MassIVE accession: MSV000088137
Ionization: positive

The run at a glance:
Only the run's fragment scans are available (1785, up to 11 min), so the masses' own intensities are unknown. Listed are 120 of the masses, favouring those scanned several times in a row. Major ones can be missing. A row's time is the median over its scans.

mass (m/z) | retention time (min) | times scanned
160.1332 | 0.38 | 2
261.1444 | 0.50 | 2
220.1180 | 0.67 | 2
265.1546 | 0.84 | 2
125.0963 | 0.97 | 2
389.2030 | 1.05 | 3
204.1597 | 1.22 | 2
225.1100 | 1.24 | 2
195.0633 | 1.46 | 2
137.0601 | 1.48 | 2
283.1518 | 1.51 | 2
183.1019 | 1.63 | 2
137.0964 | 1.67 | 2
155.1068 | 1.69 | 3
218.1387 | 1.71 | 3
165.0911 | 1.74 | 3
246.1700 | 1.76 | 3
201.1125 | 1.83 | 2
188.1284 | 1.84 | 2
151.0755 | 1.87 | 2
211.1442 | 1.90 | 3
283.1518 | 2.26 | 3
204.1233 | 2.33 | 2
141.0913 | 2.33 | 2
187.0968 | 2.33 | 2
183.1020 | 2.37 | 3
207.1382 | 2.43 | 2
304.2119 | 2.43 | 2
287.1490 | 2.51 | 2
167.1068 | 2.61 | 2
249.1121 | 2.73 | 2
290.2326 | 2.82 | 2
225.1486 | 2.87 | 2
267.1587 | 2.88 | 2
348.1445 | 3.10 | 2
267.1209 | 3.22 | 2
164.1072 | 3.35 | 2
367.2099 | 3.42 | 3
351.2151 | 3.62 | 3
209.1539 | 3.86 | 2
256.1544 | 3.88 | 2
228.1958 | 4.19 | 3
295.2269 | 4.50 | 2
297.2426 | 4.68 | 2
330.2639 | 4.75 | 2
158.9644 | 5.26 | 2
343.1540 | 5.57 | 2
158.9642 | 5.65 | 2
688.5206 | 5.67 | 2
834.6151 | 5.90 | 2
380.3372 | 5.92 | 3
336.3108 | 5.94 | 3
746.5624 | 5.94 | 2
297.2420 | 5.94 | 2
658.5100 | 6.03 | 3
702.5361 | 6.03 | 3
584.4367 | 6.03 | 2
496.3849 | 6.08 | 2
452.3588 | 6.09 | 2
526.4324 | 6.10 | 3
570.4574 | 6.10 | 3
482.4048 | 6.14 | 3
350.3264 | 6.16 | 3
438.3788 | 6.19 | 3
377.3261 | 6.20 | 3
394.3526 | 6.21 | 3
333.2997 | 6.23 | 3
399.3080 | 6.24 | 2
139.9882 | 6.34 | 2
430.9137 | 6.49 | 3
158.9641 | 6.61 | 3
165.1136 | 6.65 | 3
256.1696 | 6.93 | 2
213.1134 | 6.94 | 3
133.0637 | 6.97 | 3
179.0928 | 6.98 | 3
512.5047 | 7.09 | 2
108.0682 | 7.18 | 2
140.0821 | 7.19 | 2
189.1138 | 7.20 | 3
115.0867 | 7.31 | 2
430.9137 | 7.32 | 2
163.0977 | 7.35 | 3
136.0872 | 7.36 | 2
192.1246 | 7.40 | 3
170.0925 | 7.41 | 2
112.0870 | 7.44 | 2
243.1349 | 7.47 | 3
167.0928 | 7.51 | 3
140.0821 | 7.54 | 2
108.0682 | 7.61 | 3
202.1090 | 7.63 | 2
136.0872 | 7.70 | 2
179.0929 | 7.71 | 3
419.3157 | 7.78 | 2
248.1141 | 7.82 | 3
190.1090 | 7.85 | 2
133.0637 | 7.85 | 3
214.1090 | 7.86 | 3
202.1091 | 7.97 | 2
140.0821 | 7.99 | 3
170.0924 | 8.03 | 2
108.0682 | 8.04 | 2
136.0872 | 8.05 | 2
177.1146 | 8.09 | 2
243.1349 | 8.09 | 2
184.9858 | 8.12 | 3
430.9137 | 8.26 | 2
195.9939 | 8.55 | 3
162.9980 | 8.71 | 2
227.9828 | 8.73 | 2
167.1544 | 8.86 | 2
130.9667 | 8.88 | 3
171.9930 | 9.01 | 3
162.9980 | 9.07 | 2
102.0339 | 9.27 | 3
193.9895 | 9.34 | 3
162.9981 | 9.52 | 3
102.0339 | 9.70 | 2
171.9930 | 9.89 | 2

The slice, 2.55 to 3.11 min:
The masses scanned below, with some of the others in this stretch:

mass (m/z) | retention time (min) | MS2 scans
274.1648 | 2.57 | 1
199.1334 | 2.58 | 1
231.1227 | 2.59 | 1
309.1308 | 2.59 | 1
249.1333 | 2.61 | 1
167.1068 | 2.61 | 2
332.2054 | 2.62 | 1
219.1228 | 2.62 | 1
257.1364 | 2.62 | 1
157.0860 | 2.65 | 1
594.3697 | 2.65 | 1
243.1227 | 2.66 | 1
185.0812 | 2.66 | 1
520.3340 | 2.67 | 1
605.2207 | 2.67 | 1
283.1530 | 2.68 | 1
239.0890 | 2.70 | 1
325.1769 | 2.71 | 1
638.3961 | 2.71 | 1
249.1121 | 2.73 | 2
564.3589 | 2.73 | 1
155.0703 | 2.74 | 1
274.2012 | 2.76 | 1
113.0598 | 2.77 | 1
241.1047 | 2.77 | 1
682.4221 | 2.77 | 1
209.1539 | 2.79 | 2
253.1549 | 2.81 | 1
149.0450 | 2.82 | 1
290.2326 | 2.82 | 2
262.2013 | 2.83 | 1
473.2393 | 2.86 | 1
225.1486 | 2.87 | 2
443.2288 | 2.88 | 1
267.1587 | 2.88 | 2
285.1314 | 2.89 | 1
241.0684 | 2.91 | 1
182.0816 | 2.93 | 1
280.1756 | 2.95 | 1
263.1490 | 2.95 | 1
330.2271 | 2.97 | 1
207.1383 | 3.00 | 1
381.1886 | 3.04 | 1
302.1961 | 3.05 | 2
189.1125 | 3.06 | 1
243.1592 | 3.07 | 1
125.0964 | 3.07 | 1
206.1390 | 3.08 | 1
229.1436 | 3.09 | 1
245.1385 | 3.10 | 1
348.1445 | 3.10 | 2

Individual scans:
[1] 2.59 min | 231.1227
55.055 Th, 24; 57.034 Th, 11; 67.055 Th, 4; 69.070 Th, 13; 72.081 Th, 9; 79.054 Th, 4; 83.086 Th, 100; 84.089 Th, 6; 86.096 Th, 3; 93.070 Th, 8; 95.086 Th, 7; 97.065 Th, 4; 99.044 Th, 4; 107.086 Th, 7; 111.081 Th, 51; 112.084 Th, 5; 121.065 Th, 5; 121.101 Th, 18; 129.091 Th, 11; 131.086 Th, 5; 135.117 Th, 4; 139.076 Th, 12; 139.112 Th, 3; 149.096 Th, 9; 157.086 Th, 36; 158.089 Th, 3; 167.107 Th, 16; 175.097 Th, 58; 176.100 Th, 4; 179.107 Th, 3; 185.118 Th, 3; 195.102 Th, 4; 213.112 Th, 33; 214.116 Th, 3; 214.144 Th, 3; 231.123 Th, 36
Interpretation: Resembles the [M+H]+ spectrum of Suberyl glycine (O=C(O)CCCCCCC(=O)NCC(=O)O, m/z 232.1179); the precursor differs by +CH -N. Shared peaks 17, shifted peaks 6. That gives C11H18O5 ([M+H]+). The scaffold is a hypothesis.
Annotated peaks: m/z 231.123 C11H19O5+ (precursor); m/z 213.112 C11H17O4+ loss of H2O; m/z 195.102 C11H15O3+ loss of 2 H2O; m/z 185.118 C10H17O3+ loss of CH2O2; m/z 175.097 C8H15O4+ loss of C3H4O; m/z 167.107 C10H15O2+ loss of CH2O2 + H2O; m/z 157.086 C8H13O3+ loss of C3H6O2; m/z 149.096 C10H13O+; m/z 139.112 C9H15O+ loss of C2H4O4; m/z 139.076 C8H11O2+ loss of C3H8O3; m/z 129.091 C7H13O2+ loss of C4H6O3; m/z 121.065 C8H9O+; m/z 111.081 C7H11O+ loss of C4H8O4; m/z 97.065 C6H9O+ loss of C5H10O4; m/z 95.086 C7H11+ loss of C4H8O5; m/z 93.070 C7H9+ loss of C4H10O5; m/z 83.086 C6H11+ loss of C5H8O5; m/z 79.054 C6H7+ loss of C5H12O5; m/z 69.070 C5H9+ loss of C6H10O5; m/z 67.055 C5H7+ loss of C6H12O5; m/z 55.055 C4H7+ loss of C7H12O5

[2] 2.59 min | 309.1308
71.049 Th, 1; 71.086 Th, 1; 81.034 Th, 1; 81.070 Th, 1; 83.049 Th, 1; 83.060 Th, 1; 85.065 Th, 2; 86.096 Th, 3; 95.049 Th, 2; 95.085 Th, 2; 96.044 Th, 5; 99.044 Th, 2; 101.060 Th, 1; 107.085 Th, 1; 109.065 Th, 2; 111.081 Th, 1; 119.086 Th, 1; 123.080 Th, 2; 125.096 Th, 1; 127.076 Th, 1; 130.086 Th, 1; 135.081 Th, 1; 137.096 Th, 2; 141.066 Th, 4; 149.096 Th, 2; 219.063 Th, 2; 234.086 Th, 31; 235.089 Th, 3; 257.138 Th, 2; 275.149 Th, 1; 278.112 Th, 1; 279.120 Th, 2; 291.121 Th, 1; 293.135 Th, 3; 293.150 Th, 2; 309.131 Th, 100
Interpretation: Likely formula C14H22O6 ([M+Na]+, ion C14H22NaO6+). Confidence 0.92.
Ranked candidates for C14H22O6 [M+Na]+: 0.33 COc1cc(CCCO)cc(OC)c1OC(CO)CO; 0.67 other
Annotated peaks: m/z 309.131 C14H22NaO6+ (precursor); m/z 279.120 C13H20NaO5+ loss of CH2O; m/z 257.138 C13H21O5+ loss of CHNaO; m/z 234.086 C11H15NaO4+•; m/z 219.063 C10H12NaO4+ loss of C4H10O2; m/z 149.096 C10H13O+ loss of C4H9NaO5; m/z 137.096 C9H13O+ loss of C5H9NaO5; m/z 123.080 C8H11O+ loss of C6H11NaO5; m/z 119.086 C9H11+ loss of C5H11NaO6; m/z 111.081 C7H11O+ loss of C7H11NaO5; m/z 109.065 C7H9O+; m/z 107.085 C8H11+; m/z 99.044 C5H7O2+; m/z 95.085 C7H11+; m/z 95.049 C6H7O+; m/z 85.065 C5H9O+

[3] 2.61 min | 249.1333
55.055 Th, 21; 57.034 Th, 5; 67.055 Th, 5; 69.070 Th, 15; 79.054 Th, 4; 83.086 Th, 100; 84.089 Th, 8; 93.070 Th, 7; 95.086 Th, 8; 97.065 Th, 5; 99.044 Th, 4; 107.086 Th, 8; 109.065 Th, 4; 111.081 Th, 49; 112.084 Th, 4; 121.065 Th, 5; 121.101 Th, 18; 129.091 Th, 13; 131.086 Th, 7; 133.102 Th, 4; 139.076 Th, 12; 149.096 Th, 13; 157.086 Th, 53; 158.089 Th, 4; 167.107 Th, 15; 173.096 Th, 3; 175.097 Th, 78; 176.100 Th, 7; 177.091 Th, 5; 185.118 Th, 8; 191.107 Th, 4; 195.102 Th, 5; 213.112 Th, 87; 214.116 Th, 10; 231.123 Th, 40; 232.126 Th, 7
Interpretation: A weak lead: MG 8:1;O2, C11H20O6, [M+H]+. Confidence 0.57.
Annotated peaks: m/z 231.123 C11H19O5+ loss of H2O; m/z 213.112 C11H17O4+ loss of 2 H2O; m/z 195.102 C11H15O3+ loss of 3 H2O; m/z 185.118 C10H17O3+ loss of CH2O2 + H2O; m/z 177.091 C11H13O2+; m/z 175.097 C8H15O4+ loss of C3H6O2; m/z 167.107 C10H15O2+; m/z 157.086 C8H13O3+ loss of C3H8O3; m/z 149.096 C10H13O+; m/z 139.076 C8H11O2+; m/z 131.086 C10H11+; m/z 129.091 C7H13O2+ loss of C4H8O4; m/z 121.101 C9H13+; m/z 121.065 C8H9O+; m/z 111.081 C7H11O+ loss of C4H10O5; m/z 107.086 C8H11+; m/z 99.044 C5H7O2+ loss of C6H14O4; m/z 97.065 C6H9O+ loss of C5H12O5; m/z 95.086 C7H11+ loss of C4H10O6; m/z 93.070 C7H9+; m/z 83.086 C6H11+ loss of C5H10O6; m/z 69.070 C5H9+ loss of C6H12O6; m/z 67.055 C5H7+ loss of C6H14O6; m/z 57.034 C3H5O+ loss of C8H16O5; m/z 55.055 C4H7+ loss of C7H14O6

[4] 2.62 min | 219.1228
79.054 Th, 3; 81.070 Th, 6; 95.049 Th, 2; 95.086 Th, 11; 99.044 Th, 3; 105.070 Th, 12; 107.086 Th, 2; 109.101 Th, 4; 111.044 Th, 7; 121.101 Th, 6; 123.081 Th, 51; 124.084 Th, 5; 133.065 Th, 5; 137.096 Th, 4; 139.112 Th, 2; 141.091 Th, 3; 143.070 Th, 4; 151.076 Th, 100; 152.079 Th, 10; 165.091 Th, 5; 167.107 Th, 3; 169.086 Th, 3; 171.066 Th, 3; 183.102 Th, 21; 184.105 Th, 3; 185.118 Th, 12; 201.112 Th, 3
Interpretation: Likely formula C10H18O5 ([M+H]+, ion C10H19O5+). Confidence 0.96. Likely class: Hydroxy acids and derivatives.
Annotated peaks: m/z 183.102 C10H15O3+ loss of 2 H2O; m/z 165.091 C10H13O2+ loss of 3 H2O; m/z 151.076 C9H11O2+; m/z 143.070 C7H11O3+ loss of C3H8O2; m/z 133.065 C9H9O+; m/z 123.081 C8H11O+; m/z 121.101 C9H13+; m/z 111.044 C6H7O2+; m/z 105.070 C8H9+; m/z 95.086 C7H11+ loss of C3H8O5; m/z 81.070 C6H9+ loss of C4H10O5

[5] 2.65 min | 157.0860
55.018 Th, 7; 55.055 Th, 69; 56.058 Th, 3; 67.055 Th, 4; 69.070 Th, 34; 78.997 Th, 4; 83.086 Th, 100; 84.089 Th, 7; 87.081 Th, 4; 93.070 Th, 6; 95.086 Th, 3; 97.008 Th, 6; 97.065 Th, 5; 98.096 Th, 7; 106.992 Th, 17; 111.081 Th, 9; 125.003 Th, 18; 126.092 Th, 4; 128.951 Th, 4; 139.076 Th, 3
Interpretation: The ion is C8H13O3+. Confidence 1.00.
Annotated peaks: m/z 111.081 C7H11O+ loss of CH2O2; m/z 97.065 C6H9O+ loss of C2H4O2; m/z 93.070 C7H9+ loss of CH2O2 + H2O; m/z 83.086 C6H11+ loss of C2H2O3; m/z 69.070 C5H9+ loss of C3H4O3; m/z 55.055 C4H7+ loss of C4H6O3; m/z 55.018 C3H3O+ loss of C5H10O2

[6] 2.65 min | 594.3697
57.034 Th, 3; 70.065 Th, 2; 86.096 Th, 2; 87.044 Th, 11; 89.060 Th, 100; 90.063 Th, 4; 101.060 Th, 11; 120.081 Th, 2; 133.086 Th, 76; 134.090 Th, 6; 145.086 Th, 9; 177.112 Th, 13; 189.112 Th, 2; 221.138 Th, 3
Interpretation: Likely formula C25H52O14 ([M+NH4]+, ion C25H56NO14+). Confidence 0.96. Likely class: Glycerolipids.
Ranked candidates for C25H52O14 [M+NH4]+: 0.07 OCCOCCOCCOCCOCCOCCOCC(O)COCCOCCOCCOCCOCCO (in silico); 0.05 OCCOCCOCCOCCOCCOCCOCCOCCOCCOCCOCCOCC(O)CO (in silico); 0.04 COC(O)COCCOCCOCCOCCOCCOCCOCCOCCOCCOCCOCCO; 0.03 OCCOCCOCCOCCOCCOCCOCCOCC(O)COCCOCCOCCOCCO (in silico); 0.81 other
Annotated peaks: m/z 177.112 C8H17O4+; m/z 145.086 C7H13O3+; m/z 133.086 C6H13O3+; m/z 101.060 C5H9O2+; m/z 89.060 C4H9O2+; m/z 87.044 C4H7O2+

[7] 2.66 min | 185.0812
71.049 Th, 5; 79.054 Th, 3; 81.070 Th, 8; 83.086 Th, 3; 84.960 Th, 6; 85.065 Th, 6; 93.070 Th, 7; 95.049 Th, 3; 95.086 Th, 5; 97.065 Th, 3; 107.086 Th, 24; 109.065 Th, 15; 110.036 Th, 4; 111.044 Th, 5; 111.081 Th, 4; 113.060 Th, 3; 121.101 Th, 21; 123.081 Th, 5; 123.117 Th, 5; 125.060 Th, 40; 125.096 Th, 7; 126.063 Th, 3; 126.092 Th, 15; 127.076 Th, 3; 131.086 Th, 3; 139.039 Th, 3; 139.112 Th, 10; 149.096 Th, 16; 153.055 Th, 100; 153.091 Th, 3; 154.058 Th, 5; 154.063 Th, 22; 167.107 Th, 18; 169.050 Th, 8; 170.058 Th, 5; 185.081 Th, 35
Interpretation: Likely formula C9H12O4 ([M+H]+, ion C9H13O4+). A better scan would help confirm this. Confidence 0.71.
Annotated peaks: m/z 185.081 C9H13O4+ (precursor); m/z 169.050 C8H9O4+ loss of CH4; m/z 154.063 C8H10O3+•; m/z 153.055 C8H9O3+ loss of CH4O; m/z 125.060 C7H9O2+ loss of C2H4O2; m/z 123.081 C8H11O+ loss of CH2O3; m/z 111.044 C6H7O2+ loss of C3H6O2; m/z 109.065 C7H9O+ loss of C2H4O3; m/z 107.086 C8H11+ loss of CH2O4; m/z 95.086 C7H11+ loss of C2H2O4; m/z 93.070 C7H9+ loss of C2H4O4; m/z 85.065 C5H9O+ loss of C4H4O3; m/z 81.070 C6H9+ loss of C3H4O4; m/z 71.049 C4H7O+ loss of C5H6O3

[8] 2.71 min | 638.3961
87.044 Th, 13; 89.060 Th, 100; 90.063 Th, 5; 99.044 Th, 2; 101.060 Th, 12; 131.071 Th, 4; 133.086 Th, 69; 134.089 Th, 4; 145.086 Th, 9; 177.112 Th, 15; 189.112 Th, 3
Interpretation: Likely formula C27H56O15 ([M+NH4]+, ion C27H60NO15+). Confidence 0.96. Likely class: Glycerolipids.
Ranked candidates for C27H56O15 [M+NH4]+: 0.11 OCCOCCOCCOCCOCCOCCOCCOCCOCCOCCOCCOCOCCOCCO; 0.10 OCCOCCOCCOCCOCCOCCOCC(O)COCCOCCOCCOCCOCCOCCO (in silico); 0.79 other
Annotated peaks: m/z 177.112 C8H17O4+; m/z 145.086 C7H13O3+; m/z 133.086 C6H13O3+; m/z 101.060 C5H9O2+; m/z 89.060 C4H9O2+; m/z 87.044 C4H7O2+

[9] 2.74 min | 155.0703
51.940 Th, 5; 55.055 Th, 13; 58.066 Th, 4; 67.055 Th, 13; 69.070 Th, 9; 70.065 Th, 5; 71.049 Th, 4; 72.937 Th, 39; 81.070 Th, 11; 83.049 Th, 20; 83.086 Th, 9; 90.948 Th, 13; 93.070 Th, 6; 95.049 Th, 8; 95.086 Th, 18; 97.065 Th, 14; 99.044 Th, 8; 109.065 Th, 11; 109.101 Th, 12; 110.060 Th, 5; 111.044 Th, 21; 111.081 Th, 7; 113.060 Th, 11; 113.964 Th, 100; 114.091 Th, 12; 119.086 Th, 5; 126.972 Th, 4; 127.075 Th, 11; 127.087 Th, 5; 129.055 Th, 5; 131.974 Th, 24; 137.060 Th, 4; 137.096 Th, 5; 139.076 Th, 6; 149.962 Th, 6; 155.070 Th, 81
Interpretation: The ion is C8H11O3+.

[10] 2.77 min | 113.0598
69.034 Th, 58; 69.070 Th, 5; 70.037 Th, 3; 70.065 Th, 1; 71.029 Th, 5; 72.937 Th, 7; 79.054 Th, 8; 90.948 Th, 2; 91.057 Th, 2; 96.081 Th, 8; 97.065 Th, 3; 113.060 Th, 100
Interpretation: The ion is C6H9O2+. Confidence 1.00.
Ranked candidates for C6H10O3 [M+H-H2O]+: 0.41 (Hydroxyethyl)methacrylate, C=C(C)C(=O)OCCO; 0.59 other
Annotated peaks: m/z 113.060 C6H9O2+ (precursor); m/z 69.070 C5H9+ loss of CO2; m/z 69.034 C4H5O+ loss of C2H4O

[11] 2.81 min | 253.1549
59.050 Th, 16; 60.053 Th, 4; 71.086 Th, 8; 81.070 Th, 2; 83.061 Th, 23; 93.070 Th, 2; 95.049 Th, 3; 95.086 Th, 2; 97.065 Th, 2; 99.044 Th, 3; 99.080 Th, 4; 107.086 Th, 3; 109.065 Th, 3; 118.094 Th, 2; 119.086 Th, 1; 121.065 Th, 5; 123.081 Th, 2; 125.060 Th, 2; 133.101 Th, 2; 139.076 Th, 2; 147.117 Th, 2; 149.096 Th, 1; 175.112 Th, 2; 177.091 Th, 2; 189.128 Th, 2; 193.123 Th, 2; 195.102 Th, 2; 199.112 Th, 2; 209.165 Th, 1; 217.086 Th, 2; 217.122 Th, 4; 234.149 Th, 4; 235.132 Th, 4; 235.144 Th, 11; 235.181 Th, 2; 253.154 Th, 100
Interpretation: Ion formula probably C13H21N2O3+. Confidence 0.80.
Annotated peaks: m/z 253.154 C13H21N2O3+ (precursor); m/z 235.144 C13H19N2O2+ loss of H2O; m/z 209.165 C12H21N2O+ loss of CO2; m/z 195.102 C11H15O3+ loss of C2H6N2; m/z 193.123 C12H17O2+ loss of CH4N2O; m/z 177.091 C11H13O2+ loss of C2H8N2O; m/z 175.112 C12H15O+ loss of CH6N2O2; m/z 149.096 C10H13O+ loss of C3H8N2O2; m/z 147.117 C11H15+ loss of C2H6N2O3; m/z 139.076 C8H11O2+ loss of C5H10N2O; m/z 133.101 C10H13+ loss of C3H8N2O3; m/z 125.060 C7H9O2+ loss of C6H12N2O; m/z 123.081 C8H11O+ loss of C5H10N2O2; m/z 121.065 C8H9O+ loss of C5H12N2O2; m/z 119.086 C9H11+ loss of C4H10N2O3; m/z 109.065 C7H9O+ loss of C6H12N2O2; m/z 107.086 C8H11+ loss of C5H10N2O3; m/z 99.080 C6H11O+ loss of C7H10N2O2; m/z 99.044 C5H7O2+ loss of C8H14N2O; m/z 97.065 C6H9O+ loss of C7H12N2O2; m/z 95.086 C7H11+ loss of C6H10N2O3; m/z 95.049 C6H7O+ loss of C7H14N2O2; m/z 93.070 C7H9+ loss of C6H12N2O3; m/z 83.061 C4H7N2+ loss of C9H14O3; m/z 81.070 C6H9+ loss of C7H12N2O3; m/z 71.086 C5H11+ loss of C8H10N2O3; m/z 59.050 C3H7O+ loss of C10H14N2O2

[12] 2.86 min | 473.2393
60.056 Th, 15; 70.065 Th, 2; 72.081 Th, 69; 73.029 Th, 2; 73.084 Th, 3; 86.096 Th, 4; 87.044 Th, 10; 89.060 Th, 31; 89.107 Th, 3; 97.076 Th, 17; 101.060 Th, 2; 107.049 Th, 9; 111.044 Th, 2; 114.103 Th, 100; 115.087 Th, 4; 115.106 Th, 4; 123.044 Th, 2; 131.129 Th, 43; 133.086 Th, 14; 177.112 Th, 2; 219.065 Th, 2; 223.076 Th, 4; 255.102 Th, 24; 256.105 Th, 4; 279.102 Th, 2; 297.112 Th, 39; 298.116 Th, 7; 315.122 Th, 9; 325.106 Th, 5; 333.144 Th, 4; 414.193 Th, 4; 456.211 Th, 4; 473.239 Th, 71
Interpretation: Likely formula C24H32N4O6 ([M+H]+, ion C24H33N4O6+). Confidence 0.93.
Annotated peaks: m/z 473.239 C24H33N4O6+ (precursor); m/z 333.144 C17H21N2O5+ loss of C7H12N2O; m/z 315.122 C18H19O5+ loss of C6H14N4O; m/z 297.112 C18H17O4+ loss of C6H16N4O2; m/z 255.102 C16H15O3+; m/z 131.129 C5H15N4+; m/z 114.103 C5H12N3+; m/z 107.049 C7H7O+; m/z 97.076 C5H9N2+; m/z 87.044 C4H7O2+; m/z 86.096 C5H12N+; m/z 72.081 C4H10N+

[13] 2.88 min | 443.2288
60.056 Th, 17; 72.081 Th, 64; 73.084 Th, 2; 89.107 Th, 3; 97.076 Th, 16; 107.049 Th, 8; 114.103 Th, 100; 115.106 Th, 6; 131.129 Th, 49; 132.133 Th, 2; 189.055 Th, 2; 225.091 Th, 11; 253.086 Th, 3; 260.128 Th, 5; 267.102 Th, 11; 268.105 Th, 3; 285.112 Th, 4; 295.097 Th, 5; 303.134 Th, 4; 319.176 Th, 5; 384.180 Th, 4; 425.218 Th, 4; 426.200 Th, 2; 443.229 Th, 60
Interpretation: Likely formula C23H30N4O5 ([M+H]+, ion C23H31N4O5+). Confidence 0.99.
Annotated peaks: m/z 443.229 C23H31N4O5+ (precursor); m/z 425.218 C23H29N4O4+ loss of H2O; m/z 319.176 C16H23N4O3+ loss of C7H8O2; m/z 295.097 C18H15O4+ loss of C5H16N4O; m/z 285.112 C17H17O4+ loss of C6H14N4O; m/z 267.102 C17H15O3+ loss of C6H16N4O2; m/z 260.128 C15H18NO3+ loss of C8H13N3O2; m/z 225.091 C15H13O2+; m/z 131.129 C5H15N4+; m/z 114.103 C5H12N3+; m/z 107.049 C7H7O+; m/z 97.076 C5H9N2+; m/z 72.081 C4H10N+

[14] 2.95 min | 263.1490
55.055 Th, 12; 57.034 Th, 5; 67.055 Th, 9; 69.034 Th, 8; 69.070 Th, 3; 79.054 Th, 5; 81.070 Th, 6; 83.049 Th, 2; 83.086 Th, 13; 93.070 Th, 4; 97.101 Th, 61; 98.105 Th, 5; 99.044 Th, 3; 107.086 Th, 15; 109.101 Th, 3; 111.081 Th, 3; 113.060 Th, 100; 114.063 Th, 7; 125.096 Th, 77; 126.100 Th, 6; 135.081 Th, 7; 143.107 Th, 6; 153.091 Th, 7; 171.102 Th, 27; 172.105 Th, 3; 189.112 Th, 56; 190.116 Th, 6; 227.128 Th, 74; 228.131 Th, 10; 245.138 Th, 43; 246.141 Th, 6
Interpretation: Likely formula C12H22O6 ([M+H]+, ion C12H23O6+). Confidence 0.98.
Annotated peaks: m/z 245.138 C12H21O5+ loss of H2O; m/z 227.128 C12H19O4+ loss of 2 H2O; m/z 189.112 C9H17O4+ loss of C3H6O2; m/z 171.102 C9H15O3+ loss of C3H8O3; m/z 153.091 C9H13O2+; m/z 143.107 C8H15O2+ loss of C4H8O4; m/z 135.081 C9H11O+; m/z 125.096 C8H13O+ loss of C4H10O5; m/z 113.060 C6H9O2+ loss of C6H14O4; m/z 107.086 C8H11+; m/z 97.101 C7H13+ loss of C5H10O6; m/z 93.070 C7H9+; m/z 83.086 C6H11+ loss of C6H12O6; m/z 81.070 C6H9+ loss of C6H14O6; m/z 79.054 C6H7+; m/z 69.034 C4H5O+ loss of C8H18O5; m/z 67.055 C5H7+ loss of C7H16O6; m/z 57.034 C3H5O+; m/z 55.055 C4H7+

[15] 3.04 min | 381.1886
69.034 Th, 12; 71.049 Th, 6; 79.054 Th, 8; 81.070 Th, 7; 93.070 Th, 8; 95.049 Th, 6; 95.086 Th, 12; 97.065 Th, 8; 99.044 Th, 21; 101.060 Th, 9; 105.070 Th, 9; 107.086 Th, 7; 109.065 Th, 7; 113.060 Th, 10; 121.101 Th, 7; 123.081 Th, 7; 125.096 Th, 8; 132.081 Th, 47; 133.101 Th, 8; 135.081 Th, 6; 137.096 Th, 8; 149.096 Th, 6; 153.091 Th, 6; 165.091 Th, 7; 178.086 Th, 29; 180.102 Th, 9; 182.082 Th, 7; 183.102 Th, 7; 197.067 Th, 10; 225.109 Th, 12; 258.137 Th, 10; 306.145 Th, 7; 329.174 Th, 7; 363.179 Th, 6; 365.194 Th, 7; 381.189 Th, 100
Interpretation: Losses from the precursor: H2O to 363.179. Low-mass fragments fit 153.091 C9H13O2+, 149.096 C10H13O+, 137.096 C9H13O+, 135.081 C9H11O+, 133.101 C10H13+, 132.081 C9H10N+, 125.096 C8H13O+, 123.081 C8H11O+, 121.101 C9H13+, 113.060 C6H9O2+, 109.065 C7H9O+, 107.086 C8H11+, 105.070 C8H9+, 101.060 C5H9O2+, 99.044 C5H7O2+, 97.065 C6H9O+, 95.086 C7H11+, 95.049 C6H7O+, 93.070 C7H9+, 81.070 C6H9+, 79.054 C6H7+, 71.049 C4H7O+, 69.034 C4H5O+. Formula: undetermined. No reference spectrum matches.

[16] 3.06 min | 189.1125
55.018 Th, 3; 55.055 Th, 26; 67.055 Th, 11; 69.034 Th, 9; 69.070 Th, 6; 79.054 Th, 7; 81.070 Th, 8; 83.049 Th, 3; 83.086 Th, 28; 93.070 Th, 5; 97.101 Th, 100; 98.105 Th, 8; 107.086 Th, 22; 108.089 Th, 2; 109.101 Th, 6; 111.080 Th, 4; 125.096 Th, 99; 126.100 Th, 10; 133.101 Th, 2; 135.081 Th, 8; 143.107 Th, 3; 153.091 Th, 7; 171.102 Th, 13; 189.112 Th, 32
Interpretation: The ion is C9H17O4+. Confidence 1.00. Likely class: Fatty Acyls. May be an in-source fragment.
Annotated peaks: m/z 189.112 C9H17O4+ (precursor); m/z 171.102 C9H15O3+ loss of H2O; m/z 153.091 C9H13O2+ loss of 2 H2O; m/z 135.081 C9H11O+ loss of 3 H2O; m/z 125.096 C8H13O+ loss of CH2O2 + H2O; m/z 109.101 C8H13+ loss of CH4O4; m/z 107.086 C8H11+; m/z 97.101 C7H13+ loss of C2H4O4; m/z 93.070 C7H9+; m/z 83.086 C6H11+ loss of C3H6O4; m/z 81.070 C6H9+ loss of C3H8O4; m/z 79.054 C6H7+; m/z 69.070 C5H9+ loss of C4H8O4; m/z 69.034 C4H5O+ loss of C5H12O3; m/z 67.055 C5H7+ loss of C4H10O4; m/z 55.055 C4H7+ loss of C5H10O4

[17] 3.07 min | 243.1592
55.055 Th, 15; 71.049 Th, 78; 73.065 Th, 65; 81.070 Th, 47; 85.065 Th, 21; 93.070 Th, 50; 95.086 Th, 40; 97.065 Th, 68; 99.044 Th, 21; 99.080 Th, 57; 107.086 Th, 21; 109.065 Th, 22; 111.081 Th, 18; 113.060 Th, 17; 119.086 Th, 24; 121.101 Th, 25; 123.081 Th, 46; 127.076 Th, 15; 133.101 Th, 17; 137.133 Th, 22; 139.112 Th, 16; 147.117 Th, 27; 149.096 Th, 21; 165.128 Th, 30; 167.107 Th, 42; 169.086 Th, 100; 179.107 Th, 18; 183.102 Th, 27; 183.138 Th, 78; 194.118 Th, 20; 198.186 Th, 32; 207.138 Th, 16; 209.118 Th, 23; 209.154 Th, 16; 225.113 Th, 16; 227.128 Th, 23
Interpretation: Likely formula C13H22O4 ([M+H]+, ion C13H23O4+). Confidence 0.88.
Annotated peaks: m/z 227.128 C12H19O4+ loss of CH4; m/z 209.118 C12H17O3+; m/z 207.138 C13H19O2+ loss of 2 H2O; m/z 183.138 C11H19O2+ loss of C2H4O2; m/z 183.102 C10H15O3+ loss of C3H8O; m/z 179.107 C11H15O2+; m/z 169.086 C9H13O3+ loss of C4H10O; m/z 167.107 C10H15O2+ loss of C3H8O2; m/z 165.128 C11H17O+ loss of C2H6O3; m/z 149.096 C10H13O+; m/z 147.117 C11H15+; m/z 139.112 C9H15O+ loss of C4H8O3; m/z 137.133 C10H17+ loss of C3H6O4; m/z 133.101 C10H13+; m/z 127.076 C7H11O2+ loss of C6H12O2; m/z 123.081 C8H11O+ loss of C5H12O3; m/z 121.101 C9H13+ loss of C4H10O4; m/z 119.086 C9H11+; m/z 113.060 C6H9O2+ loss of C7H14O2; m/z 111.081 C7H11O+ loss of C6H12O3; m/z 109.065 C7H9O+ loss of C6H14O3; m/z 107.086 C8H11+ loss of C5H12O4; m/z 99.080 C6H11O+ loss of C7H12O3; m/z 99.044 C5H7O2+ loss of C8H16O2; m/z 97.065 C6H9O+ loss of C7H14O3; m/z 95.086 C7H11+ loss of C6H12O4; m/z 93.070 C7H9+ loss of C6H14O4; m/z 85.065 C5H9O+ loss of C8H14O3; m/z 81.070 C6H9+ loss of C7H14O4; m/z 73.065 C4H9O+ loss of C9H14O3; m/z 71.049 C4H7O+ loss of C9H16O3; m/z 55.055 C4H7+ loss of C9H16O4

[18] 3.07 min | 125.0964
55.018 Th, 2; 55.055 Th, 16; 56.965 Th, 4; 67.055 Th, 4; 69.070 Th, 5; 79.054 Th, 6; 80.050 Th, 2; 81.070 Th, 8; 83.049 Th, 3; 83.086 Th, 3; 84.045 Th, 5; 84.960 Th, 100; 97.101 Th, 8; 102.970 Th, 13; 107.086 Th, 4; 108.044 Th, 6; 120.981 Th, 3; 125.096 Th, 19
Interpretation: Ion formula probably C8H13O+. May be an in-source fragment. Some main peaks are unassigned, so the spectrum may be mixed.

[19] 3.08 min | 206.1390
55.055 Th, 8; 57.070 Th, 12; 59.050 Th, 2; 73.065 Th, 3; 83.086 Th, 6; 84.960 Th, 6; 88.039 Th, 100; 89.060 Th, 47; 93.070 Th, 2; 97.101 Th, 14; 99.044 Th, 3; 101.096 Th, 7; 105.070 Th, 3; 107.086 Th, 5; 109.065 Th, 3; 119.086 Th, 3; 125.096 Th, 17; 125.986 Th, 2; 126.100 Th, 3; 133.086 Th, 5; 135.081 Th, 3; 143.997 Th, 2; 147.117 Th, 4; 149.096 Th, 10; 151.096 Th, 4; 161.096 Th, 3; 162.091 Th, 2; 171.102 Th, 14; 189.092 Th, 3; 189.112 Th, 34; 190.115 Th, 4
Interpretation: The ion is C9H20NO4+. Confidence 0.99.
Annotated peaks: m/z 189.112 C9H17O4+ loss of NH3; m/z 171.102 C9H15O3+ loss of H2O + NH3; m/z 133.086 C6H13O3+ loss of C3H7NO; m/z 125.096 C8H13O+; m/z 107.086 C8H11+; m/z 101.096 C6H13O+ loss of C3H7NO3; m/z 97.101 C7H13+ loss of C2H7NO4; m/z 89.060 C4H9O2+ loss of C5H11NO2; m/z 88.039 C3H6NO2+ loss of C6H14O2; m/z 83.086 C6H11+ loss of C3H9NO4; m/z 57.070 C4H9+ loss of C5H11NO4; m/z 55.055 C4H7+ loss of C5H13NO4

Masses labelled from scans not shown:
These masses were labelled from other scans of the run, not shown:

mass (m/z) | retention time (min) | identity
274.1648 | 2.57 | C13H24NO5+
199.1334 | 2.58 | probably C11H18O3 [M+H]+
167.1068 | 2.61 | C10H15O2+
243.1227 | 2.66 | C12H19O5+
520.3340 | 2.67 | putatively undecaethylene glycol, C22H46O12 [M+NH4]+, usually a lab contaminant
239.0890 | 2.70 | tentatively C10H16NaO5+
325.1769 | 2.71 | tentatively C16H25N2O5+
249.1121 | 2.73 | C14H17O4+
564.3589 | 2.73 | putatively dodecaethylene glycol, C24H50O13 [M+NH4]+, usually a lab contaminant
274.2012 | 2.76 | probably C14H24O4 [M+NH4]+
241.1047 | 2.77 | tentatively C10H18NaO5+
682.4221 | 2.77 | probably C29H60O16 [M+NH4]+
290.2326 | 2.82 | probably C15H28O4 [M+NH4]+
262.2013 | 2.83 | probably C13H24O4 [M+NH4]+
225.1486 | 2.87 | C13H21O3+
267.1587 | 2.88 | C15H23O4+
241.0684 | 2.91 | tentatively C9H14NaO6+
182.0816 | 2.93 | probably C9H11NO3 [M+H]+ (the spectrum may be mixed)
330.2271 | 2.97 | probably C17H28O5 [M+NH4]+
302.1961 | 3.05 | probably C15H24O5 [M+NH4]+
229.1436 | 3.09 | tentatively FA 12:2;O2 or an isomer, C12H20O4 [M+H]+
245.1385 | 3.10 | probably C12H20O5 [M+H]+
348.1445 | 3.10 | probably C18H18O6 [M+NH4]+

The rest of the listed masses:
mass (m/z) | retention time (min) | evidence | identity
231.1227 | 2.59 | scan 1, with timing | probably [M+H-H2O]+ of the molecule that gives 249.1333 (tentatively MG 8:1;O2)
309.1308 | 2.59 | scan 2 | probably C14H22O6 [M+Na]+
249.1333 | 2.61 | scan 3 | tentatively MG 8:1;O2, C11H20O6 [M+H]+
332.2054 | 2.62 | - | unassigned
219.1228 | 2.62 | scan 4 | probably C10H18O5 [M+H]+
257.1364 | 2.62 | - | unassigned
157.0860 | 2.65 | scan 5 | C8H13O3+
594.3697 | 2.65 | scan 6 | probably C25H52O14 [M+NH4]+
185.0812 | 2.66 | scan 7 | probably C9H12O4 [M+H]+
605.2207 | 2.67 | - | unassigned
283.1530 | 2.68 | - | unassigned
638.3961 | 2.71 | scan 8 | probably C27H56O15 [M+NH4]+
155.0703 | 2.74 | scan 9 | probably C8H11O3+
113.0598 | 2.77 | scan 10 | C6H9O2+
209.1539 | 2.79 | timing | probably [M+H-2H2O]+ of the molecule that gives 262.2013 (C13H24O4)
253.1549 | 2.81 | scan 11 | tentatively C13H21N2O3+
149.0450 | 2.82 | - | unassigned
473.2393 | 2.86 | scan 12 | probably C24H32N4O6 [M+H]+
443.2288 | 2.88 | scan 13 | probably C23H30N4O5 [M+H]+
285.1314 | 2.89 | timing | probably [M+Na]+ of the molecule that gives 263.1490 (C12H22O6)
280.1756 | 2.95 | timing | probably [M+NH4]+ of the molecule that gives 263.1490 (C12H22O6)
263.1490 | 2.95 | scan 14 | probably C12H22O6 [M+H]+
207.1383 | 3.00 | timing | probably [M+H-2H2O]+ of the molecule that gives 243.1592 (C13H22O4)
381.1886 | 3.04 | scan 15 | unassigned
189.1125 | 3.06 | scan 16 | C9H17O4+
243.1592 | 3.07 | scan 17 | probably C13H22O4 [M+H]+
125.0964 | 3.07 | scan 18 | tentatively C8H13O+ (the spectrum may be mixed)
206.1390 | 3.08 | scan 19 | C9H20NO4+

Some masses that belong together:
- At 2.61 min, 2 masses probably come from one molecule, tentatively MG 8:1;O2 (C11H20O6): 249.1333 [M+H]+ and 231.1227 [M+H-H2O]+.
- At 2.83 min, 2 masses probably come from one molecule, C13H24O4: 262.2013 [M+NH4]+ and 209.1539 [M+H-2H2O]+.
- At 2.95 min, 3 masses probably come from one molecule, C12H22O6: 263.1490 [M+H]+, 285.1314 [M+Na]+ and 280.1756 [M+NH4]+.
- At 3.07 min, 2 masses probably come from one molecule, C13H22O4: 243.1592 [M+H]+ and 207.1383 [M+H-2H2O]+.